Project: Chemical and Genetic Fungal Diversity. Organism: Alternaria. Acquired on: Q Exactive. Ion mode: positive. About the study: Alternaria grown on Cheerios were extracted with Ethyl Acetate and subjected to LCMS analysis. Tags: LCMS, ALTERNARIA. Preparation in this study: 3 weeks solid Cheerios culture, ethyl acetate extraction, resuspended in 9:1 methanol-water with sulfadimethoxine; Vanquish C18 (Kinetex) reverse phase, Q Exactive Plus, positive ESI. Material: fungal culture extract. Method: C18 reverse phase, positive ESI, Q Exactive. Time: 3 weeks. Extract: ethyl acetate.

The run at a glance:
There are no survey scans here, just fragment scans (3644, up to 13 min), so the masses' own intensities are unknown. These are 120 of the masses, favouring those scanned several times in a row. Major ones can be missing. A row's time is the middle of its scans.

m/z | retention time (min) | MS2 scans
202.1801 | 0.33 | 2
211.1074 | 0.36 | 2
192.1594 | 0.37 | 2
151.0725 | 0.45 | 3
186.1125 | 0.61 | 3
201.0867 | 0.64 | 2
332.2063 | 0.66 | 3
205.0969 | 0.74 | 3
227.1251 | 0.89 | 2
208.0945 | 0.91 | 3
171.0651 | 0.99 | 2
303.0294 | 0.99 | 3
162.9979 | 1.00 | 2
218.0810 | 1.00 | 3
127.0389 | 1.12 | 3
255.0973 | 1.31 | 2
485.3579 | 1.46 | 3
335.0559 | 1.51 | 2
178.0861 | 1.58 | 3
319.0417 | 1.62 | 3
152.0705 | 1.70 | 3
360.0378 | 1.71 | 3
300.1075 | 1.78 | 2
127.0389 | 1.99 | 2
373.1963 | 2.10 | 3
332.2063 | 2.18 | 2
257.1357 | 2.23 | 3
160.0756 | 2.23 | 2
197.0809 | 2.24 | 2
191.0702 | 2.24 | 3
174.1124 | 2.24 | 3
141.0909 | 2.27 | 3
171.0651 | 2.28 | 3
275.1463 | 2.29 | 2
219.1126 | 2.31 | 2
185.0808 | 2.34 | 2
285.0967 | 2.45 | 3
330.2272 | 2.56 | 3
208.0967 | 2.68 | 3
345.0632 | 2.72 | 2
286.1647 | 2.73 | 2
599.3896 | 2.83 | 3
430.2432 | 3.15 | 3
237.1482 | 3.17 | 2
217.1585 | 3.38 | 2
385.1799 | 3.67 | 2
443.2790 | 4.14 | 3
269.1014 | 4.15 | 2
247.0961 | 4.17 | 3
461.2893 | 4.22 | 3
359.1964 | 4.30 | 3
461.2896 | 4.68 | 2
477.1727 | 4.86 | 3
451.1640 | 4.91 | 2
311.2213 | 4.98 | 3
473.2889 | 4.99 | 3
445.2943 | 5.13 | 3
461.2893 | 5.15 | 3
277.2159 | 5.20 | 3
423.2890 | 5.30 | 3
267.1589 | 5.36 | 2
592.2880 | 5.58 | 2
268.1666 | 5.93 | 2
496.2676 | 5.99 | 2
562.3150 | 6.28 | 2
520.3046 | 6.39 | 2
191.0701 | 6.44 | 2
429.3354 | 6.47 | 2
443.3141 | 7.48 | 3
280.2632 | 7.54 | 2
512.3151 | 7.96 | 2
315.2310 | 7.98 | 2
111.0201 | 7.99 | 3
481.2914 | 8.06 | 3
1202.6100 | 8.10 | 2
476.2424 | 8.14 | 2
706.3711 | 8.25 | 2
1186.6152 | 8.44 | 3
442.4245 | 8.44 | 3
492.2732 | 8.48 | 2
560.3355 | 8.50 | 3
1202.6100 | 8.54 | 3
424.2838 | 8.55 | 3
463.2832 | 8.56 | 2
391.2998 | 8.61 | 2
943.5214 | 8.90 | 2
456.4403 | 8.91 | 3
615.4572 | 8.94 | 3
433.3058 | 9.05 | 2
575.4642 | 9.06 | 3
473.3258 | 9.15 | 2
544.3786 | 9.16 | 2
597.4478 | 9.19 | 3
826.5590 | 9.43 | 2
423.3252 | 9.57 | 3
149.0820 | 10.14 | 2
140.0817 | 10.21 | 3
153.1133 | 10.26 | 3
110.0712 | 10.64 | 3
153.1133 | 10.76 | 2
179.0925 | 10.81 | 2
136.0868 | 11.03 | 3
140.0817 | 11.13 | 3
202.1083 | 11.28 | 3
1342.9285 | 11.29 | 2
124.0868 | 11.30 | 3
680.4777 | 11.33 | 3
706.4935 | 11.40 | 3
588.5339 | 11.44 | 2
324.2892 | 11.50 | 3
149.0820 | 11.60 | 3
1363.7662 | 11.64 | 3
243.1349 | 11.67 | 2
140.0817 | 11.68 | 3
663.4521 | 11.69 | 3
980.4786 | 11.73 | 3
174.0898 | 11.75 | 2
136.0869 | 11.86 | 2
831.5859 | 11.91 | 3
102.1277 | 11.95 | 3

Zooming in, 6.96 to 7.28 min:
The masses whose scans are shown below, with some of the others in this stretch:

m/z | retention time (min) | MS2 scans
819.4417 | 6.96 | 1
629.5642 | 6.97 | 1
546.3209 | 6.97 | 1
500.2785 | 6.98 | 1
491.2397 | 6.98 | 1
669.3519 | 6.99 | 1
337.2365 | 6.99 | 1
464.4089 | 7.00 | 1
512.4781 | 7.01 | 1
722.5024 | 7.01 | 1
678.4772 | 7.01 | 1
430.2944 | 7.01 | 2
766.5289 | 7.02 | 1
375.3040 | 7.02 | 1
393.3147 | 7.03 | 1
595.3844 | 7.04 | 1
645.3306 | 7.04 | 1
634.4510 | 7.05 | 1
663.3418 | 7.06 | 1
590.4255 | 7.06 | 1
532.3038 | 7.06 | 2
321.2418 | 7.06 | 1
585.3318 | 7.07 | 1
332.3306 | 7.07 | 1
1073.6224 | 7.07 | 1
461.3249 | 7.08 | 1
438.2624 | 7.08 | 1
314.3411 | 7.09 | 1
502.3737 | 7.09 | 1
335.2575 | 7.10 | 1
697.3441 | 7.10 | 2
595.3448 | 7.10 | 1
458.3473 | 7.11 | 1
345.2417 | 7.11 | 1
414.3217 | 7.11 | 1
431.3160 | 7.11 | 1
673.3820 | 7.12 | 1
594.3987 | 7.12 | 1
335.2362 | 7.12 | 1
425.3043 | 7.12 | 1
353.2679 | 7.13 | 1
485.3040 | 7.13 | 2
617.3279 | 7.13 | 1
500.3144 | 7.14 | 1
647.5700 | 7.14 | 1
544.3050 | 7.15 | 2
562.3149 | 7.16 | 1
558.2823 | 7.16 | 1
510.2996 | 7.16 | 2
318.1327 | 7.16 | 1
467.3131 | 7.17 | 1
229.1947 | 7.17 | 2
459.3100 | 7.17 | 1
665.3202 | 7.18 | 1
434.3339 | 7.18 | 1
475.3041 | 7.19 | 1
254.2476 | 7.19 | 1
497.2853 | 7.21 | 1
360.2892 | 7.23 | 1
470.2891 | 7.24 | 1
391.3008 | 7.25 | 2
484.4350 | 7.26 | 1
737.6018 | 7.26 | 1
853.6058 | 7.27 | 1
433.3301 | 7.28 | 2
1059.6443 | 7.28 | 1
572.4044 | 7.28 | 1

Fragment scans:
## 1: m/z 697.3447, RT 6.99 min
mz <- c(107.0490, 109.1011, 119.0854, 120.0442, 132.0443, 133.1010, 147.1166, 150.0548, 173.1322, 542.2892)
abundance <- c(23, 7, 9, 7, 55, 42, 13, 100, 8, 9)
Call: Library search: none. Ranked ion formulas (unconfirmed): C34H54N2O11P+ 0.17. Small ions: 173.1322 C13H17+, 147.1166 C11H15+, 133.1010 C10H13+, 119.0854 C9H11+, 109.1011 C8H13+, 107.0490 C7H7O+.

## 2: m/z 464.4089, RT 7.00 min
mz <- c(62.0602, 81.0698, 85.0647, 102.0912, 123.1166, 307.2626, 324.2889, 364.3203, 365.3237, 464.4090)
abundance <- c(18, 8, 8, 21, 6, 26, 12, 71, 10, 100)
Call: C29H54NO3+; most likely C29H53NO3 as [M+H]+. No structure assigned. Likely class: Fatty Acyls.
Annotated peaks: 62.0602 = C2H8NO+; 81.0698 = C6H9+; 85.0647 = C5H9O+; 102.0912 = C5H12NO+; 123.1166 = C9H15+; 307.2626 = C20H35O2+; 324.2889 = C20H38NO2+; 364.3203 = C23H42NO2+; 464.4090 = C29H54NO3+ precursor
Ranked candidates for C29H53NO3 [M+H]+: CCCCCC=CCC=CCCCCCCCC(=O)OCCN1C(C)(C)CC(O)CC1(C)C (in silico) 20%; none of these 80%

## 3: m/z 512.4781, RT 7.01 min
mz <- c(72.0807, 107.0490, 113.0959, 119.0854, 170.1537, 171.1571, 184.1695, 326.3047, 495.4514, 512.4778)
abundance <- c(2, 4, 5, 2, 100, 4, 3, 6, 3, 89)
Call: Ion formula probably C30H62N3O3+.
Annotated peaks: 113.0959 = C7H13O+; 170.1537 = C10H20NO+; 326.3047 = C20H40NO2+; 512.4778 = C30H62N3O3+ precursor

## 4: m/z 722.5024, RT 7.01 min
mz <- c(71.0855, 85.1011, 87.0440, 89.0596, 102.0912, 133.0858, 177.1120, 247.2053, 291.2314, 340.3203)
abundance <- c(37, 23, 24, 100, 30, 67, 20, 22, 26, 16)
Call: Composition C37H72NO12+; not identified further. Likely class: Phenol ethers.
Annotated peaks: 71.0855 = C5H11+; 85.1011 = C6H13+; 87.0440 = C4H7O2+; 89.0596 = C4H9O2+; 133.0858 = C6H13O3+; 177.1120 = C8H17O4+; 247.2053 = C17H27O+; 291.2314 = C19H31O2+; 340.3203 = C21H42NO2+

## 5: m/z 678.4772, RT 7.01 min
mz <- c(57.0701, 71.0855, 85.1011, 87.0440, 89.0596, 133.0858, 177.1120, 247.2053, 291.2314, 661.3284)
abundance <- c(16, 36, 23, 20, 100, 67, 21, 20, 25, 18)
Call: Tentatively CCCCCCCCCc1ccc(OCCOCCOCCOCCOCCOCCOCCOCCOCCOCCO)cc1 or a related isomer (C35H64O11, [M+NH4]+).
Annotated peaks: 57.0701 = C4H9+; 71.0855 = C5H11+; 85.1011 = C6H13+; 87.0440 = C4H7O2+; 89.0596 = C4H9O2+; 133.0858 = C6H13O3+; 177.1120 = C8H17O4+; 247.2053 = C17H27O+; 291.2314 = C19H31O2+
Ranked candidates for C35H64O11 [M+NH4]+: CCCCCCCCCc1ccc(OCCOCCOCCOCCOCCOCCOCCOCCOCCOCCO)cc1 17%; CCCCCCC(C)(C)c1ccc(OCCOCCOCCOCCOCCOCCOCCOCCOCCOCCO)cc1 14%; CC(C)CC(C)CC(C)c1ccc(OCCOCCOCCOCCOCCOCCOCCOCCOCCOCCO)cc1 6%; none of these 63%

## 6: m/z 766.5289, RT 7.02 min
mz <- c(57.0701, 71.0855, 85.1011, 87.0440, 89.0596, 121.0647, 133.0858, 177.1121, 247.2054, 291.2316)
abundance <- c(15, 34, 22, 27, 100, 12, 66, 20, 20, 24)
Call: Tentatively CCCCCCCCCc1ccc(OCCOCCOCCOCCOCCOCCOCCOCCOCCOCCOCCOCCO)cc1 or a related isomer (C39H72O13, [M+NH4]+).
Annotated peaks: 57.0701 = C4H9+; 71.0855 = C5H11+; 85.1011 = C6H13+; 87.0440 = C4H7O2+; 89.0596 = C4H9O2+; 121.0647 = C8H9O+; 133.0858 = C6H13O3+; 177.1121 = C8H17O4+; 247.2054 = C17H27O+; 291.2316 = C19H31O2+
Ranked candidates for C39H72O13 [M+NH4]+: CCCCCCCCCc1ccc(OCCOCCOCCOCCOCCOCCOCCOCCOCCOCCOCCOCCO)cc1 33%; CCCCCCC(C)(C)c1ccc(OCCOCCOCCOCCOCCOCCOCCOCCOCCOCCOCCOCCO)cc1 4%; none of these 63%

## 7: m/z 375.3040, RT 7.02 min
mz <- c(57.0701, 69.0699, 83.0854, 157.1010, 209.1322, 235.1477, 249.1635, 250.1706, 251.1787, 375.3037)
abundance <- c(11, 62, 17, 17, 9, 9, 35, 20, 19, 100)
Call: Composition C28H39+; not identified further.
Annotated peaks: 57.0701 = C4H9+; 69.0699 = C5H9+; 83.0854 = C6H11+; 157.1010 = C12H13+; 209.1322 = C16H17+; 235.1477 = C18H19+; 249.1635 = C19H21+; 250.1706 = C19H22+•; 251.1787 = C19H23+; 375.3037 = C28H39+ precursor

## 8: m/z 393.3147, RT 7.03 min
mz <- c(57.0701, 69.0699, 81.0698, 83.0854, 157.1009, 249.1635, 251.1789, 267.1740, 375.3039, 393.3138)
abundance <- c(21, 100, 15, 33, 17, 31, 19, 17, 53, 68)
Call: Composition C28H41O+; not identified further.
Annotated peaks: 57.0701 = C4H9+; 69.0699 = C5H9+; 81.0698 = C6H9+; 83.0854 = C6H11+; 157.1009 = C12H13+; 249.1635 = C19H21+; 251.1789 = C19H23+; 267.1740 = C19H23O+; 375.3039 = C28H39+ (H2O lost); 393.3138 = C28H41O+ precursor

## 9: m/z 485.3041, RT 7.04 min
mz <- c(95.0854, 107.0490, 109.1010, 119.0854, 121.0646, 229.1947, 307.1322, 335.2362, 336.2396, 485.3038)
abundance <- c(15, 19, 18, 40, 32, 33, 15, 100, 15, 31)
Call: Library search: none. Ranked ion formulas (unconfirmed): C33H41O3+ 0.58; C25H45N2O5S+ 0.42. If right, neutral C33H40O3, [M+H]+. Assuming C33H41O3+: assigned ions: 335.2362 C24H31O+, 307.1322 C20H19O3+, 229.1947 C17H25+, 121.0646 C8H9O+, 119.0854 C9H11+, 109.1010 C8H13+, 107.0490 C7H7O+, 95.0854 C7H11+.

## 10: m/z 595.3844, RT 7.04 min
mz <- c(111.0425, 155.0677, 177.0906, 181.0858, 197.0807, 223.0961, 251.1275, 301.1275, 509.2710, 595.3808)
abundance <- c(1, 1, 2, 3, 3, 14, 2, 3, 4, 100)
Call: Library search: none. Formula: undetermined.

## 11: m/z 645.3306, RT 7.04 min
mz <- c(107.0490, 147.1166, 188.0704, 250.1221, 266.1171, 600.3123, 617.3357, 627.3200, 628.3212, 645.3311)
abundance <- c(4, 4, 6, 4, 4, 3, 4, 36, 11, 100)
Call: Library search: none. Formula: undetermined. Losses from the precursor: H2O to 627.3200. Small ions: 147.1166 C11H15+, 107.0490 C7H7O+.

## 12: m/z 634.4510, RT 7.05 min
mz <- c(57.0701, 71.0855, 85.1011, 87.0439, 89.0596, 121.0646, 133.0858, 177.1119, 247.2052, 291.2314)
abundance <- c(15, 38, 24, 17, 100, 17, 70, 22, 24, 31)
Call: [M+NH4]+, C33H60O10, CCCCCCCCCc1ccc(OCCOCCOCCOCCOCCOCCOCCOCCOCCO)cc1, Nonoxynol-9 [level 2] A positional isomer or stereoisomer could give the same spectrum. Compound class: Benzenoids / Phenol ethers.
Annotated peaks: 57.0701 = C4H9+ (piece *CCCC); 71.0855 = C5H11+ (piece *CCCCC); 85.1011 = C6H13+ (piece *CCCCCC); 87.0439 = C4H7O2+; 89.0596 = C4H9O2+ (piece *CCOCCO); 121.0646 = C8H9O+; 133.0858 = C6H13O3+ (piece *CCOCCOCCO); 177.1119 = C8H17O4+ (piece *CCOCCOCCOCCO); 247.2052 = C17H27O+ (piece *CCOc1ccc(CCCCCCCCC)cc1); 291.2314 = C19H31O2+ (piece *CCOCCOc1ccc(CCCCCCCCC)cc1)

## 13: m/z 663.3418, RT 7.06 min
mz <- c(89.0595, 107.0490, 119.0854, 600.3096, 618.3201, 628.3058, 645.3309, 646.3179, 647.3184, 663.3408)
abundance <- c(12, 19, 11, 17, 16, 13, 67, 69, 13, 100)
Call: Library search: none. Formula: undetermined. Losses from the precursor: H2O to 645.3309, H2O + NH3 to 628.3058, CH3NO to 618.3201. Small ions: 119.0854 C9H11+, 107.0490 C7H7O+, 89.0595 C4H9O2+. Possible markers: 89.0595 (polyethylene glycol unit).

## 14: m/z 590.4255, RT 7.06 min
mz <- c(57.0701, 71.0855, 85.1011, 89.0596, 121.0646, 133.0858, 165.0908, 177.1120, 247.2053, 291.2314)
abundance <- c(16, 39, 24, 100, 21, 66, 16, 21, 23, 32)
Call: Tentatively CCCCCCCCCc1ccc(OCCOCCOCCOCCOCCOCCOCCOCCO)cc1 or a related isomer (C31H56O9, [M+NH4]+). Likely class: Phenol ethers.
Annotated peaks: 57.0701 = C4H9+; 71.0855 = C5H11+; 85.1011 = C6H13+; 121.0646 = C8H9O+; 165.0908 = C10H13O2+; 247.2053 = C17H27O+; 291.2314 = C19H31O2+
Ranked candidates for C31H56O9 [M+NH4]+: CCCCCCCCCc1ccc(OCCOCCOCCOCCOCCOCCOCCOCCO)cc1 30%; CCCCCCC(C)(C)c1ccc(OCCOCCOCCOCCOCCOCCOCCOCCO)cc1 20%; none of these 50%

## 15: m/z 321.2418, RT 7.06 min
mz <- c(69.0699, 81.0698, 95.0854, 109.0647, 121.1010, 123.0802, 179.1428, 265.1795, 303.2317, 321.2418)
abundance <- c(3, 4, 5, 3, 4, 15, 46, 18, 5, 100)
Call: A weak lead: FA 20:4;O, C20H32O3, [M+H]+.
Annotated peaks: 69.0699 = C5H9+; 81.0698 = C6H9+; 95.0854 = C7H11+; 109.0647 = C7H9O+; 123.0802 = C8H11O+; 179.1428 = C12H19O+; 265.1795 = C16H25O3+ (C4H8 lost); 303.2317 = C20H31O2+ (H2O lost); 321.2418 = C20H33O3+ precursor

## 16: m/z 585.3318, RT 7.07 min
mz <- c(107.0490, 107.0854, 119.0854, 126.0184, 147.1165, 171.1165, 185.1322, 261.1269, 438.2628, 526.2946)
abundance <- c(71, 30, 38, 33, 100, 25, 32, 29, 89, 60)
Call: Composition C36H45N2O5+; not identified further. This ion alone may not settle the call.
Annotated peaks: 107.0490 = C7H7O+; 107.0854 = C8H11+; 119.0854 = C9H11+; 126.0184 = C5H4NO3+; 147.1165 = C11H15+; 171.1165 = C13H15+; 185.1322 = C14H17+; 261.1269 = C19H17O+; 438.2628 = C27H36NO4+; 526.2946 = C34H40NO4+ (C2H5NO lost)

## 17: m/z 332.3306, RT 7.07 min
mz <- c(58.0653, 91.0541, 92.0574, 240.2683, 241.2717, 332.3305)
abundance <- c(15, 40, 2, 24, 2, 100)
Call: Composition C23H42N+; not identified further. Likely class: Benzene and substituted derivatives.
Annotated peaks: 58.0653 = C3H8N+; 91.0541 = C7H7+; 240.2683 = C16H34N+ (C7H8 lost); 332.3305 = C23H42N+ precursor

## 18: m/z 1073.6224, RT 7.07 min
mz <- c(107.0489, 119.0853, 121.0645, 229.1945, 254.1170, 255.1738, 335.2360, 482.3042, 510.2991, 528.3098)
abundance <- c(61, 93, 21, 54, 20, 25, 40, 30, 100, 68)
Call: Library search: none. Formula: undetermined. Small ions: 121.0645 C8H9O+, 119.0853 C9H11+, 107.0489 C7H7O+.

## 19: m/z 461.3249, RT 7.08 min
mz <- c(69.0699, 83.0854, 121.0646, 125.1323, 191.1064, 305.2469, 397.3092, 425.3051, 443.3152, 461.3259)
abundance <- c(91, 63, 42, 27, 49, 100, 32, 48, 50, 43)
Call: Composition C28H45O5+; not identified further.
Annotated peaks: 69.0699 = C5H9+; 83.0854 = C6H11+; 121.0646 = C8H9O+; 125.1323 = C9H17+; 191.1064 = C12H15O2+; 305.2469 = C20H33O2+; 397.3092 = C27H41O2+ (CH2O2 + H2O lost); 425.3051 = C28H41O3+ (2 H2O lost); 443.3152 = C28H43O4+ (H2O lost); 461.3259 = C28H45O5+ precursor

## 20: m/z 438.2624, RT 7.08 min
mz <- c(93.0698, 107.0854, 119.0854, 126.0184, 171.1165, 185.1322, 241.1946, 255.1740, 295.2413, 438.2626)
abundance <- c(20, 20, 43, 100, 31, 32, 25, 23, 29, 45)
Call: Ion formula probably C27H36NO4+.
Annotated peaks: 93.0698 = C7H9+; 107.0854 = C8H11+; 119.0854 = C9H11+; 126.0184 = C5H4NO3+; 171.1165 = C13H15+; 185.1322 = C14H17+; 241.1946 = C18H25+; 255.1740 = C18H23O+; 295.2413 = C22H31+; 438.2626 = C27H36NO4+ precursor

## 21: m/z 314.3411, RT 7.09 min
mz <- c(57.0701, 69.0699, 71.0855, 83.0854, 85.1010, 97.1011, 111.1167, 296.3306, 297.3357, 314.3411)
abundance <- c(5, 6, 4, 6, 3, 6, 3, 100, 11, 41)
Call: A weak lead: SPB 20:0;O, C20H43NO, [M+H]+.
Annotated peaks: 57.0701 = C4H9+; 69.0699 = C5H9+; 83.0854 = C6H11+; 97.1011 = C7H13+; 296.3306 = C20H42N+ (H2O lost); 314.3411 = C20H44NO+ precursor

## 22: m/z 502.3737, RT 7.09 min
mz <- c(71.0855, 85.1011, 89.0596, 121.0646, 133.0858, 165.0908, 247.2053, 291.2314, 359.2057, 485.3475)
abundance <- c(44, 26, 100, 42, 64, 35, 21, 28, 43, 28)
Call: Composition C27H52NO7+; not identified further. Likely class: Benzene and substituted derivatives.
Annotated peaks: 71.0855 = C5H11+; 85.1011 = C6H13+; 121.0646 = C8H9O+; 165.0908 = C10H13O2+; 247.2053 = C17H27O+; 359.2057 = C18H31O7+; 485.3475 = C27H49O7+ (NH3 lost)

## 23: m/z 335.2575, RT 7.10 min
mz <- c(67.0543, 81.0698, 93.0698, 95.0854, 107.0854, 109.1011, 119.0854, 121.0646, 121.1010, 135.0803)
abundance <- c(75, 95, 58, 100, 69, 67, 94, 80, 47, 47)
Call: Level 3: related to the [M+H]+ ion of Dihydrotestosterone, CC12CCC3C(CCC4CC(=O)CCC43C)C1CCC2O, with +C2H4O (+44.0262 Da). Likely C21H34O3, observed as [M+H]+. The link is tentative.
Annotated peaks: 67.0543 = C5H7+; 81.0698 = C6H9+; 93.0698 = C7H9+; 95.0854 = C7H11+; 107.0854 = C8H11+; 109.1011 = C8H13+; 119.0854 = C9H11+; 121.0646 = C8H9O+; 135.0803 = C9H11O+

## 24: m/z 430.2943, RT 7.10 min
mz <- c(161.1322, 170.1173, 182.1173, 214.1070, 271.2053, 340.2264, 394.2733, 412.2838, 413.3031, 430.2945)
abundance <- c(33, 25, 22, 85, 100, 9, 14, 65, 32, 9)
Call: Tentatively CCC(C)c1c(O)c(C(=O)C2C3C(C)CC(C)CC3C=CC2C2(C)OC2C)c(O)n1C (C26H39NO4, [M+H]+).
Annotated peaks: 161.1322 = C12H17+; 170.1173 = C9H16NO2+; 182.1173 = C10H16NO2+; 214.1070 = C10H16NO4+; 271.2053 = C19H27O+; 340.2264 = C22H30NO2+ (C4H10O2 lost); 394.2733 = C26H36NO2+ (2 H2O lost); 412.2838 = C26H38NO3+ (H2O lost); 430.2945 = C26H40NO4+ precursor
Ranked candidates for C26H39NO4 [M+H]+: CCC(C)c1c(O)c(C(=O)C2C3C(C)CC(C)CC3C=CC2C2(C)OC2C)c(O)n1C 55%; C=C(C(C)O)C1C=CC2CC(C)CC(C)C2C1C(O)=C1C(=O)C(C(C)CC)N(C)C1=O 6%; CC1=CC2CC(C)CC(C)C2C(C(=O)C2=C(O)C(C(C)C)N(C)C2=O)C1C1(C)OC1C 5%; CC(C)CC1C(=O)C(=C(O)C2C3C(C)CC(C)CC3C=CC2C2(C)OC2C)C(=O)N1C 3%; none of these 31%

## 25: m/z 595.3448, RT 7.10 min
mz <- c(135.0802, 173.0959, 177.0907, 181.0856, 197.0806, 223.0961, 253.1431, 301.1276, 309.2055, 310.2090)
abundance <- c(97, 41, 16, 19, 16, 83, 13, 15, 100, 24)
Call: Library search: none. Formula: undetermined. Small ions: 135.0802 C9H11O+.

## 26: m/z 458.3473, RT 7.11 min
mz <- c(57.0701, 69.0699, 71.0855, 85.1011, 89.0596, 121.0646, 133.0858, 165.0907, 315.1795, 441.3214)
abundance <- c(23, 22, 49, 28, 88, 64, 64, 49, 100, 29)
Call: C25H48NO6+; most likely C25H44O6 as [M+NH4]+. No structure assigned. Likely class: Benzene and substituted derivatives.
Annotated peaks: 57.0701 = C4H9+; 69.0699 = C5H9+; 71.0855 = C5H11+; 85.1011 = C6H13+; 121.0646 = C8H9O+; 165.0907 = C10H13O2+; 315.1795 = C16H27O6+; 441.3214 = C25H45O6+ (NH3 lost)
Ranked candidates for C25H44O6 [M+NH4]+: CCCCCCC(C)(C)c1ccc(OCCOCCOCCOCCOCCO)cc1 28%; CCCCCCCCCc1ccc(OCCOCCOCCOCCOCCO)cc1 14%; none of these 58%

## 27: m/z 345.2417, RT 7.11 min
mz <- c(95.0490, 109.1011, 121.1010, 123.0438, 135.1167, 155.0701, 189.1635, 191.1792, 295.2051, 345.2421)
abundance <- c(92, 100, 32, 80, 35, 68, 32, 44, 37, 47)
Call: Composition C22H33O3+; not identified further. Likely class: Prenol lipids.
Annotated peaks: 95.0490 = C6H7O+; 109.1011 = C8H13+; 123.0438 = C7H7O2+; 135.1167 = C10H15+; 155.0701 = C8H11O3+; 189.1635 = C14H21+; 191.1792 = C14H23+; 295.2051 = C21H27O+; 345.2421 = C22H33O3+ precursor

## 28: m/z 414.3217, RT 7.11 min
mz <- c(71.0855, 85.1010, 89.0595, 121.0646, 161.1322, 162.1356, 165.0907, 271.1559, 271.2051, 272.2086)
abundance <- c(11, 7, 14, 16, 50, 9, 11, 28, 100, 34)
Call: Composition C23H44NO5+; not identified further. A better scan would help confirm this.

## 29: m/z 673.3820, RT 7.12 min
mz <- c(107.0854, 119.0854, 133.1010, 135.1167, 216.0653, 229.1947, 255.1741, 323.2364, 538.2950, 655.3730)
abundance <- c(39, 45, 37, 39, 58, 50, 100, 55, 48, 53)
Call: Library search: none. Ranked ion formulas (unconfirmed): C33H58N2O10P+ 0.55; C40H53N2O7+ 0.12. If right, neutral C33H57N2O10P, [M+H]+. Assuming C33H58N2O10P+: peaks explained: 655.3730 C33H56N2O9P+, 323.2364 C23H31O+, 255.1741 C18H23O+, 229.1947 C17H25+, 216.0653 C12H10NO3+, 135.1167 C10H15+, 133.1010 C10H13+, 119.0854 C9H11+, 107.0854 C8H11+. Losses from the precursor: H2O to 655.3730.

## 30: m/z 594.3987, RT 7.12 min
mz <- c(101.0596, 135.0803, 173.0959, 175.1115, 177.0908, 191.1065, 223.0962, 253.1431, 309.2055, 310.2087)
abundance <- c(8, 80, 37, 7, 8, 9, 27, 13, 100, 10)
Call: C33H56NO8+; most likely C33H52O8 as [M+NH4]+. No structure assigned. Likely class: Benzene and substituted derivatives.
Annotated peaks: 101.0596 = C5H9O2+; 135.0803 = C9H11O+; 173.0959 = C12H13O+; 175.1115 = C12H15O+; 177.0908 = C11H13O2+; 191.1065 = C12H15O2+; 223.0962 = C12H15O4+; 253.1431 = C14H21O4+; 309.2055 = C18H29O4+
Ranked candidates for C33H52O8 [M+NH4]+: CCCCOCCOCC(O)COc1ccc(C(C)(C)c2ccc(OCC(O)COCCOCCCC)cc2)cc1 (in silico) 21%; none of these 79%

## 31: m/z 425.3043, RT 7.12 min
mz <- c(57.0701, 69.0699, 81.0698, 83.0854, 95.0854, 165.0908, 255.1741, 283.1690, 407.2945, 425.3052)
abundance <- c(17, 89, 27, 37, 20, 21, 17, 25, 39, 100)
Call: Composition C28H41O3+; not identified further.
Annotated peaks: 57.0701 = C4H9+; 69.0699 = C5H9+; 81.0698 = C6H9+; 83.0854 = C6H11+; 95.0854 = C7H11+; 165.0908 = C10H13O2+; 255.1741 = C18H23O+; 283.1690 = C19H23O2+; 407.2945 = C28H39O2+ (H2O lost); 425.3052 = C28H41O3+ precursor

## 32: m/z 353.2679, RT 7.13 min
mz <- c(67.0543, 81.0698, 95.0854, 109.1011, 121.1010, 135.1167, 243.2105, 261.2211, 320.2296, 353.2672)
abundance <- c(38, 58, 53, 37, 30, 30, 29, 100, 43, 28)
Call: [M+H]+ of MG 18:3, C21H36O4.
Annotated peaks: 67.0543 = C5H7+; 81.0698 = C6H9+; 95.0854 = C7H11+; 109.1011 = C8H13+; 135.1167 = C10H15+; 243.2105 = C18H27+; 261.2211 = C18H29O+ (C3H8O3 lost); 353.2672 = C21H37O4+ precursor

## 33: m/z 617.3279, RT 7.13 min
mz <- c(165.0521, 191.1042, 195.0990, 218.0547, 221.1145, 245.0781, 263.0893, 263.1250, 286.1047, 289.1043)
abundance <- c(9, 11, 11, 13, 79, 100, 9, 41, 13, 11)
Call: Ion formula probably C30H45N6O8+. The call may need more than this one scan.
Annotated peaks: 191.1042 = C8H11N6+; 195.0990 = C7H11N6O+; 218.0547 = C8H6N6O2+•; 221.1145 = C9H13N6O+; 245.0781 = C10H9N6O2+; 263.0893 = C10H11N6O3+; 263.1250 = C11H15N6O2+; 286.1047 = C13H18O7+•; 289.1043 = C12H13N6O3+

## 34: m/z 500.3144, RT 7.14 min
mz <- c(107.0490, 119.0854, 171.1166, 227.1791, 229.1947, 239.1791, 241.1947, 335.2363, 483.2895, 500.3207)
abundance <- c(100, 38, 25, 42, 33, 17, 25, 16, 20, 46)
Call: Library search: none. Ranked ion formulas (unconfirmed): C33H42NO3+ 0.53; C25H46N3O5S+ 0.47. Assuming C33H42NO3+: assigned ions: 483.2895 C33H39O3+, 335.2363 C24H31O+, 241.1947 C18H25+, 239.1791 C18H23+, 229.1947 C17H25+, 227.1791 C17H23+, 171.1166 C13H15+, 119.0854 C9H11+, 107.0490 C7H7O+.

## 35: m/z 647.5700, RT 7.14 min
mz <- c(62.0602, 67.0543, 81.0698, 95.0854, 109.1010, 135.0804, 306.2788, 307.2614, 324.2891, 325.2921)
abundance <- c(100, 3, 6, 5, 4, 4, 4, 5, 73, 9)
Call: Composition C40H75N2O4+; not identified further.
Annotated peaks: 62.0602 = C2H8NO+; 81.0698 = C6H9+; 95.0854 = C7H11+; 306.2788 = C20H36NO+; 324.2891 = C20H38NO2+

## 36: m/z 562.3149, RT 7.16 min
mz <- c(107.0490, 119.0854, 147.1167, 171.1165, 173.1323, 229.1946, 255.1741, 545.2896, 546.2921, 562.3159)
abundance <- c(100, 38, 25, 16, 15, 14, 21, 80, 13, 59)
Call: Ion formula probably C34H44NO6+.
Annotated peaks: 107.0490 = C7H7O+; 119.0854 = C9H11+; 147.1167 = C11H15+; 171.1165 = C13H15+; 173.1323 = C13H17+; 229.1946 = C17H25+; 255.1741 = C18H23O+; 545.2896 = C34H41O6+ (NH3 lost); 562.3159 = C34H44NO6+ precursor

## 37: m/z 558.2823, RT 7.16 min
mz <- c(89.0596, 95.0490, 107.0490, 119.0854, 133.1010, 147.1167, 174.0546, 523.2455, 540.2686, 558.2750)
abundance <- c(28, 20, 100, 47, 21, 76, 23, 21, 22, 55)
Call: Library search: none. Ranked ion formulas (unconfirmed): C27H45NO9P+ 0.71. Assuming C27H45NO9P+: fragment formulas: 523.2455 C27H40O8P+, 174.0546 C10H8NO2+, 147.1167 C11H15+, 133.1010 C10H13+, 119.0854 C9H11+, 107.0490 C7H7O+, 95.0490 C6H7O+, 89.0596 C4H9O2+. Losses from the precursor: H2O + NH3 to 523.2455.

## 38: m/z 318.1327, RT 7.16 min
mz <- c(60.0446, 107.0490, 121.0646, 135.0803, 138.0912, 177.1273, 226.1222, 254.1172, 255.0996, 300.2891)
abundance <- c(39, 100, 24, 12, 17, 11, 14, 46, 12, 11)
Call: C17H20NO5+; most likely C17H19NO5 as [M+H]+. No structure assigned.
Annotated peaks: 60.0446 = C2H6NO+; 107.0490 = C7H7O+; 121.0646 = C8H9O+; 135.0803 = C9H11O+; 138.0912 = C8H12NO+; 177.1273 = C12H17O+; 226.1222 = C15H16NO+ (C2H4O4 lost); 254.1172 = C16H16NO2+ (CH2O2 + H2O lost)

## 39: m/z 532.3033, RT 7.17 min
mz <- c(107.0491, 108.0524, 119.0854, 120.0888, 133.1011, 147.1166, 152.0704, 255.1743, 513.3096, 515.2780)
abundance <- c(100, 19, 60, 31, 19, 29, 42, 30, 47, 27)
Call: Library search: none. Formula: undetermined. Losses from the precursor: NH3 to 515.2780. Small ions: 152.0704 C8H10NO2+, 147.1166 C11H15+, 133.1011 C10H13+, 119.0854 C9H11+, 107.0491 C7H7O+.

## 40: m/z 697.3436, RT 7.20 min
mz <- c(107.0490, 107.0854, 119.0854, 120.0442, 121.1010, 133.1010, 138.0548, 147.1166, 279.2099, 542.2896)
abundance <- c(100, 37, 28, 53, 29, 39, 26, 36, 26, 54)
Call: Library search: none. Ranked ion formulas (unconfirmed): C36H49N4O10+ 0.38. Small ions: 147.1166 C11H15+, 138.0548 C7H8NO2+, 133.1010 C10H13+, 119.0854 C9H11+, 107.0854 C8H11+, 107.0490 C7H7O+.

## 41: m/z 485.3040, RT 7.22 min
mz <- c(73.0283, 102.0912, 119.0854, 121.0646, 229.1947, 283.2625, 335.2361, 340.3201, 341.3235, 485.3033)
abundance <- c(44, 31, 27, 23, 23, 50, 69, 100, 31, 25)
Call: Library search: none. Ranked ion formulas (unconfirmed): C25H45N2O5S+ 0.71. Assuming C25H45N2O5S+: assigned product ions: 340.3201 C21H42NO2+, 283.2625 C18H35O2+, 229.1947 C17H25+, 121.0646 C8H9O+, 119.0854 C9H11+, 102.0912 C5H12NO+, 73.0283 C3H5O2+.

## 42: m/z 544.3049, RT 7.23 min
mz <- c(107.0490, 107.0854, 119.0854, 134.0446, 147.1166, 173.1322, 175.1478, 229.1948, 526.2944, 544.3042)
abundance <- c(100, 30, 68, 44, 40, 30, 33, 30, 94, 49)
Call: Composition C34H42NO5+; not identified further.
Annotated peaks: 107.0490 = C7H7O+; 107.0854 = C8H11+; 119.0854 = C9H11+; 134.0446 = C4H8NO4+; 147.1166 = C11H15+; 173.1322 = C13H17+; 175.1478 = C13H19+; 229.1948 = C17H25+; 526.2944 = C34H40NO4+ (H2O lost); 544.3042 = C34H42NO5+ precursor

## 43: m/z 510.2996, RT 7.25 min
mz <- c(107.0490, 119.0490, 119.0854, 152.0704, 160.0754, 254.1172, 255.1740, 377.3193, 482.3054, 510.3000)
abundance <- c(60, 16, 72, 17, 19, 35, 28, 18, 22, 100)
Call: Ion formula probably C34H40NO3+. This ion alone may not settle the call.
Annotated peaks: 107.0490 = C7H7O+; 119.0490 = C8H7O+; 119.0854 = C9H11+; 152.0704 = C8H10NO2+; 160.0754 = C10H10NO+; 254.1172 = C16H16NO2+; 255.1740 = C18H23O+; 482.3054 = C33H40NO2+ (CO lost); 510.3000 = C34H40NO3+ precursor

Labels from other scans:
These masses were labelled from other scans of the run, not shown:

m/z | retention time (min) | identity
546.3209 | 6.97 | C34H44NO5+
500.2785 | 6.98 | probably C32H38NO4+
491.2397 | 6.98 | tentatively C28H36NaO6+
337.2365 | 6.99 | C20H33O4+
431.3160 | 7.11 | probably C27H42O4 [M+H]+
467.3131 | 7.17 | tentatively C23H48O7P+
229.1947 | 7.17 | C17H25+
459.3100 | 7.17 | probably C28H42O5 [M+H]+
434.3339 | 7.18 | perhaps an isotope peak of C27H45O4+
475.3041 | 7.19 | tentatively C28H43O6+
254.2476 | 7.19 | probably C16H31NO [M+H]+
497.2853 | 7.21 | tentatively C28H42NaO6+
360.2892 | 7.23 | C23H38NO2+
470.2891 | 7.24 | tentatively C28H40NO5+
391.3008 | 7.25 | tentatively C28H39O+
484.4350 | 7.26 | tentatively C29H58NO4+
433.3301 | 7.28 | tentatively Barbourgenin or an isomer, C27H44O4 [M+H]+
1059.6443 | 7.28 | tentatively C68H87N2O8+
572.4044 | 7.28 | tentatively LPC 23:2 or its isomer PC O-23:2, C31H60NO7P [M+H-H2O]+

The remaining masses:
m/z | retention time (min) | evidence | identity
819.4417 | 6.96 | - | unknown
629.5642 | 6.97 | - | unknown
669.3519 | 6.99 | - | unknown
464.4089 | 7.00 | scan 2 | probably C29H53NO3 [M+H]+
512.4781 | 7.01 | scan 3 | tentatively C30H62N3O3+
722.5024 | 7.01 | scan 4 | C37H72NO12+
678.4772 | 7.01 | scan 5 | tentatively CCCCCCCCCc1ccc(OCCOCCOCCOCCOCCOCCOCCOCCOCCOCCO)cc1 or an isomer, C35H64O11 [M+NH4]+, usually a lab contaminant
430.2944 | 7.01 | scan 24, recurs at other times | tentatively CCC(C)c1c(O)c(C(=O)C2C3C(C)CC(C)CC3C=CC2C2(C)OC2C)c(O)n1C, C26H39NO4 [M+H]+ (perhaps background, or a peak's tail)
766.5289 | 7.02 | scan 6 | tentatively CCCCCCCCCc1ccc(OCCOCCOCCOCCOCCOCCOCCOCCOCCOCCOCCOCCO)cc1 or an isomer, C39H72O13 [M+NH4]+, usually a lab contaminant
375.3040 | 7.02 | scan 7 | C28H39+
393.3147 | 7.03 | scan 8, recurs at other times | C28H41O+ (perhaps background, or a peak's tail)
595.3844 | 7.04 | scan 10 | unknown
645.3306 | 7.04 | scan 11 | unknown
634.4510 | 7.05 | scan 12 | putatively Nonoxynol-9, C33H60O10 [M+NH4]+, usually a lab contaminant
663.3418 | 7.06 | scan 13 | unknown
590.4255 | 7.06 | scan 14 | tentatively CCCCCCCCCc1ccc(OCCOCCOCCOCCOCCOCCOCCOCCO)cc1 or an isomer, C31H56O9 [M+NH4]+, usually a lab contaminant
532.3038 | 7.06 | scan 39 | unknown
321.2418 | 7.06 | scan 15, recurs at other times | tentatively FA 20:4;O, C20H32O3 [M+H]+ (perhaps background, or a peak's tail)
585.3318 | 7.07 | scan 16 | probably C36H45N2O5+
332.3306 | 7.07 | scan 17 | C23H42N+
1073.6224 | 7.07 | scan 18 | unknown
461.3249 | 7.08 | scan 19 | C28H45O5+
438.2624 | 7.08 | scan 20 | tentatively C27H36NO4+
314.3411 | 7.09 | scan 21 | tentatively SPB 20:0;O, C20H43NO [M+H]+
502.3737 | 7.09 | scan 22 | C27H52NO7+
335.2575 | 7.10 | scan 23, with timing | probably [M+H-H2O]+ of the molecule that gives 353.2679 (MG 18:3)
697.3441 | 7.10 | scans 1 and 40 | unknown
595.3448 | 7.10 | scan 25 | unknown
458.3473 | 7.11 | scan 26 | probably C25H44O6 [M+NH4]+
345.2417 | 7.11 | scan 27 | C22H33O3+
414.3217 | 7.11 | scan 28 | probably C23H44NO5+
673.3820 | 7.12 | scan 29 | unknown
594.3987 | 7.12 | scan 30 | probably C33H52O8 [M+NH4]+
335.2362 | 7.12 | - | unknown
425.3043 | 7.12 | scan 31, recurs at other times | C28H41O3+ (perhaps background, or a peak's tail)
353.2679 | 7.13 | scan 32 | MG 18:3, C21H36O4 [M+H]+
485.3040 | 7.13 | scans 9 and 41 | unknown
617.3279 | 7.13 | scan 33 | tentatively C30H45N6O8+
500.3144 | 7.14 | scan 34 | unknown
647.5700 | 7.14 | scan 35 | C40H75N2O4+
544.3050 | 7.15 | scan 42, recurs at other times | C34H42NO5+ (perhaps background, or a peak's tail)
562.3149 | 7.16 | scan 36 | tentatively C34H44NO6+
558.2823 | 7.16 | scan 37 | unknown
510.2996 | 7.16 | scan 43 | tentatively C34H40NO3+
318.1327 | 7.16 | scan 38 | probably C17H19NO5 [M+H]+
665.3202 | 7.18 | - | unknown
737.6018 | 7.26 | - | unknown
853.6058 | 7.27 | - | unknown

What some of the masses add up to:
- At 7.13 min, 2 masses probably come from one molecule, MG 18:3 (C21H36O4): 353.2679 [M+H]+ and 335.2575 [M+H-H2O]+.